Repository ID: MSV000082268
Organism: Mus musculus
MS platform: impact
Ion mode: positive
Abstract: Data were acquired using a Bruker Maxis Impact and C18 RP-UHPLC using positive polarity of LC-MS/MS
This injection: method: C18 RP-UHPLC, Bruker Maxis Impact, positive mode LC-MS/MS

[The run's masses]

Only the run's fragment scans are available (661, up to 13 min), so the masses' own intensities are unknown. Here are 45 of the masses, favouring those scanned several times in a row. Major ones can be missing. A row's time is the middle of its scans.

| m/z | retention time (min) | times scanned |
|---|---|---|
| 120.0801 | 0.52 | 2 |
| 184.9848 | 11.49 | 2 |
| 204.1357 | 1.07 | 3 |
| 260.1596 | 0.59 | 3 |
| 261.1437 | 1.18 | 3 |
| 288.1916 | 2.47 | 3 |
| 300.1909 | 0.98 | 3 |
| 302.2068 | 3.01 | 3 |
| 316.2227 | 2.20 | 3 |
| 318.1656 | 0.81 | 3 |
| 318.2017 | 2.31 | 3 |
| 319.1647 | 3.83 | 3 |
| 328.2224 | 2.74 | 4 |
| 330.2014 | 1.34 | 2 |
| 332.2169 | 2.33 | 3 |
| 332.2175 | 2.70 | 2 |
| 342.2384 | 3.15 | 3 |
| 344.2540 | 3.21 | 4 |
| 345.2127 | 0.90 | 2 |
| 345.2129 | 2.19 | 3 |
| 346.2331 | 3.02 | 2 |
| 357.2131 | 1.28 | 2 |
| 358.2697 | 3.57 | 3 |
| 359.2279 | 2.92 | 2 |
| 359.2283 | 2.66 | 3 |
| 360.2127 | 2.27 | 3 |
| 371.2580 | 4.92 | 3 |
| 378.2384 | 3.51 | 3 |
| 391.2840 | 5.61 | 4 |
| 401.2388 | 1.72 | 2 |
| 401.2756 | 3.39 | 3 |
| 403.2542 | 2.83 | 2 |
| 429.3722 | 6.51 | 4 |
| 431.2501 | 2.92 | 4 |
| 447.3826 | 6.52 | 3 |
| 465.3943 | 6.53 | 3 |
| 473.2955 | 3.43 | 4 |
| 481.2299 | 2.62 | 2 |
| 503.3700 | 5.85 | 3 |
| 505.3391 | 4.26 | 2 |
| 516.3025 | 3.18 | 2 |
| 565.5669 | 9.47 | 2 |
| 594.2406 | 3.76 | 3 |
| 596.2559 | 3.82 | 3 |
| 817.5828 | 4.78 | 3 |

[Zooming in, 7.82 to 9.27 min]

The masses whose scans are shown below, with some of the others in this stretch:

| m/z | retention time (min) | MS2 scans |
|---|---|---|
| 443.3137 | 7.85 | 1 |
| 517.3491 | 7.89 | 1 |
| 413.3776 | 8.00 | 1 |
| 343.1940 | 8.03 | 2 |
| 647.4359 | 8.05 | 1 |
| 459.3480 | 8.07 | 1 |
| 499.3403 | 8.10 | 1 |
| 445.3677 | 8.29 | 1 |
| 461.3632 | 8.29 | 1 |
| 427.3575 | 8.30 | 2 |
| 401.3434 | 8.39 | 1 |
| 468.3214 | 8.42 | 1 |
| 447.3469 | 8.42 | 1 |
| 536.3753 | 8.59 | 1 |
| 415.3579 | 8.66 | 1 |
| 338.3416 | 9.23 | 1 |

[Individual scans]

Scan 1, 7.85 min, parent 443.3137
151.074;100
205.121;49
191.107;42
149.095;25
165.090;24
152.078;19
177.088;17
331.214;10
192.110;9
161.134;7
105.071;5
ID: [M+H]+ of C28H42O4; a weak lead is CC(=CCCC1(C)CCc2c(C)c(O)cc(C)c2O1)CCC=C(C)CCCC(C)C(=O)O or something close to it. (p = 0.52).
Peaks: m/z 205.121 C13H17O2+; m/z 165.090 C10H13O2+; m/z 151.074 C9H11O2+; m/z 149.095 C10H13O+
Chance of each structure for C28H42O4 [M+H]+: CC(=CCCC1(C)CCc2c(C)c(O)cc(C)c2O1)CCC=C(C)CCCC(C)C(=O)O (0.08); COc1cc(C)c2c(c1)CCC(C)(CCC=C(C)CCC=C(C)CCCC(C)C(=O)O)O2 (0.08); CC(=CCCC1(C)CCc2cc(O)c(C)c(C)c2O1)CCC=C(C)CCCC(C)C(=O)O (in silico) (0.07); COC(=O)C(C)CCCC(C)=CCCC(C)=CCCC1(C)CCc2cc(O)cc(C)c2O1 (0.04); other (0.73)

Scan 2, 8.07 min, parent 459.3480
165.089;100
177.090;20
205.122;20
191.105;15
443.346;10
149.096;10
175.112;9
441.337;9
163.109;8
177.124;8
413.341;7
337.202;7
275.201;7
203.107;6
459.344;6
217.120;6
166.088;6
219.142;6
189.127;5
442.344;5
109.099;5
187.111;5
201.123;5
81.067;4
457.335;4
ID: The ion is C29H47O4+. (p = 0.92). Likely class: Prenol lipids. A better scan would help confirm this.
Peaks: m/z 459.344 C29H47O4+ precursor; m/z 217.120 C14H17O2+; m/z 191.105 C12H15O2+; m/z 187.111 C13H15O+; m/z 177.090 C11H13O2+; m/z 175.112 C12H15O+; m/z 165.089 C10H13O2+
Chance of each structure for C29H46O4 [M+H]+: CC(=CCCC(C)CCCC(C)CCCC1(C)CCc2c(C)c(O)c(C)c(C)c2O1)C(=O)O (in silico) (0.12); Cc1c(C)c2c(c(C=O)c1O)CCC(C)(C(=O)CCC(C)CCCC(C)CCCC(C)C)O2 (0.08); other (0.80)

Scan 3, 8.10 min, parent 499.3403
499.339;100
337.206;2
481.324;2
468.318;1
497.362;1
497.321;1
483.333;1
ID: Tentative composition C29H48NaO5+. A better scan would help confirm this.

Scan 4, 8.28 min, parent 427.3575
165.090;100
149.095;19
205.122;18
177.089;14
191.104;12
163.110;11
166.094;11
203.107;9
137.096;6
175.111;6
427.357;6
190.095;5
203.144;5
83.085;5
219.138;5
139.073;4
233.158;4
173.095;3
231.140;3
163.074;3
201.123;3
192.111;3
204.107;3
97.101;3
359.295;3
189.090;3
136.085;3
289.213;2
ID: Ion C29H47O2+, likely [M+H]+ of C29H46O2; structure open. (p = 0.70). Likely class: Prenol lipids. A better scan would help confirm this.
Peaks: m/z 427.357 C29H47O2+ precursor; m/z 205.122 C13H17O2+; m/z 175.111 C12H15O+; m/z 165.090 C10H13O2+; m/z 163.110 C11H15O+; m/z 149.095 C10H13O+; m/z 137.096 C9H13O+; m/z 83.085 C6H11+

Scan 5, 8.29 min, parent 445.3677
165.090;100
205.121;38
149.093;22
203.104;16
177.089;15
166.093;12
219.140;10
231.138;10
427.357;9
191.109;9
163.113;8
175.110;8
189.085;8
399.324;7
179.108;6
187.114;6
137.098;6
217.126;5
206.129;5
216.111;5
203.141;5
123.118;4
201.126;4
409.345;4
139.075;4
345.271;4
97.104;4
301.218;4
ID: The ion is C29H49O3+. (p = 0.98). Likely class: Prenol lipids. A better scan would help confirm this.
Peaks: m/z 409.345 C29H45O+ loss of 2 H2O; m/z 399.324 C27H43O2+ loss of C2H6O; m/z 231.138 C15H19O2+; m/z 205.121 C13H17O2+; m/z 203.141 C14H19O+; m/z 201.126 C14H17O+; m/z 175.110 C12H15O+; m/z 165.090 C10H13O2+; m/z 139.075 C8H11O2+

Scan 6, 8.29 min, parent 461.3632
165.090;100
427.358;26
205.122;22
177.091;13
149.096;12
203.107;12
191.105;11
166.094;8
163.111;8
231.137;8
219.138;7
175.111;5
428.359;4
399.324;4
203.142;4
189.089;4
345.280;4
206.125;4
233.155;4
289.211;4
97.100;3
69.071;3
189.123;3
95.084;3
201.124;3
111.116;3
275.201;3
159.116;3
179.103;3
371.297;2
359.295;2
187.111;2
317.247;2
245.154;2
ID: Ion C29H49O4+, likely [M+H]+ of C29H48O4; structure open. (p = 0.81). Likely class: Prenol lipids.
Peaks: m/z 399.324 C27H43O2+ loss of C2H6O2; m/z 231.137 C15H19O2+; m/z 205.122 C13H17O2+; m/z 203.142 C14H19O+; m/z 191.105 C12H15O2+; m/z 189.089 C12H13O2+; m/z 177.091 C11H13O2+; m/z 175.111 C12H15O+; m/z 165.090 C10H13O2+; m/z 163.111 C11H15O+; m/z 149.096 C10H13O+
Chance of each structure for C29H48O4 [M+H]+: 13'-carboxy-alpha-tocopherol, Cc1c(C)c2c(c(C)c1O)CCC(C)(CCCC(C)CCCC(C)CCCC(C)C(=O)O)O2 (0.26); Cc1c(C)c2c(c(C)c1O)CC1(OO1)C(C)(CCCC(C)CCCC(C)CCCC(C)C)O2 (0.06); CCCC(Oc1c(C)c(C)c2c(c1C)CCC(C)(CCCC(C)CCCC(C)C)O2)C(=O)O (0.05); other (0.63)

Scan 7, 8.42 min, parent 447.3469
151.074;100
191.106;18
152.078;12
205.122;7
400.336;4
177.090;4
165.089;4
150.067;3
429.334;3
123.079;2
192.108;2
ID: The ion is C28H47O4+. (p = 1.00). Likely class: Prenol lipids.
Peaks: m/z 205.122 C13H17O2+; m/z 191.106 C12H15O2+; m/z 177.090 C11H13O2+; m/z 151.074 C9H11O2+

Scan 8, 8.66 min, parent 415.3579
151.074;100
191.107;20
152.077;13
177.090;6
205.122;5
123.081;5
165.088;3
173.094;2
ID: Ion C28H47O2+, likely [M+H]+ of C28H46O2; structure open. (p = 0.70). Likely class: Prenol lipids.
Peaks: m/z 205.122 C13H17O2+; m/z 177.090 C11H13O2+; m/z 151.074 C9H11O2+
Chance of each structure for C28H46O2 [M+H]+: CC(C)=CCCC(C)CCCC(C)CCCC1(C)CCc2cc(O)c(C)c(C)c2O1 (0.19); CC(C)=CCCC(C)CCCC(C)CCCC1(C)CCc2c(C)c(O)cc(C)c2O1 (0.13); other (0.68)

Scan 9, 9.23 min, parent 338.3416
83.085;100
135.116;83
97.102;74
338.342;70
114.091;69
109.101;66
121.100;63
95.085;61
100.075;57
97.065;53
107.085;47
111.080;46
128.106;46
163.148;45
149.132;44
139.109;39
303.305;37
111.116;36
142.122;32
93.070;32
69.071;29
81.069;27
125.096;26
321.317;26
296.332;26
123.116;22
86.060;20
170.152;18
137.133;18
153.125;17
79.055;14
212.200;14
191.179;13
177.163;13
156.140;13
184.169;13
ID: Ion C22H44NO+, likely [M+H]+ of C22H43NO; structure open. (p = 0.96). Likely class: Fatty Acyls.
Peaks: m/z 338.342 C22H44NO+ precursor; m/z 212.200 C13H26NO+; m/z 184.169 C11H22NO+; m/z 177.163 C13H21+; m/z 170.152 C10H20NO+; m/z 163.148 C12H19+; m/z 149.132 C11H17+; m/z 142.122 C8H16NO+; m/z 135.116 C10H15+; m/z 128.106 C7H14NO+; m/z 125.096 C8H13O+; m/z 123.116 C9H15+; m/z 121.100 C9H13+; m/z 114.091 C6H12NO+; m/z 111.116 C8H15+; m/z 111.080 C7H11O+; m/z 109.101 C8H13+; m/z 107.085 C8H11+; m/z 100.075 C5H10NO+; m/z 97.102 C7H13+; m/z 97.065 C6H9O+; m/z 95.085 C7H11+; m/z 93.070 C7H9+; m/z 86.060 C4H8NO+; m/z 83.085 C6H11+; m/z 81.069 C6H9+

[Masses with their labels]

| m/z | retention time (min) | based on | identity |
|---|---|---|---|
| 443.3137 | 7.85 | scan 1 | tentatively CC(=CCCC1(C)CCc2c(C)c(O)cc(C)c2O1)CCC=C(C)CCCC(C)C(=O)O or an isomer, C28H42O4 [M+H]+ |
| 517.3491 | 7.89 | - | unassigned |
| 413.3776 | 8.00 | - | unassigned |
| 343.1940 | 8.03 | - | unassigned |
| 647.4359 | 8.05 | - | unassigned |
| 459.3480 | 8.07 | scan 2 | probably C29H47O4+ |
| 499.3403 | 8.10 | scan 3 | tentatively C29H48NaO5+ |
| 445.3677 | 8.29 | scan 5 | probably C29H49O3+ |
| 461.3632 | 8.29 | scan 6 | probably C29H48O4 [M+H]+ |
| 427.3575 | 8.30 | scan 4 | probably C29H46O2 [M+H]+ |
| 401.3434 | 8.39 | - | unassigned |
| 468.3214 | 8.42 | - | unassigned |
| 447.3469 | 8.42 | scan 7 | C28H47O4+ |
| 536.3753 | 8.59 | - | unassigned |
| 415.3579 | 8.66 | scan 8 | probably C28H46O2 [M+H]+ |
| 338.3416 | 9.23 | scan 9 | probably C22H43NO [M+H]+ |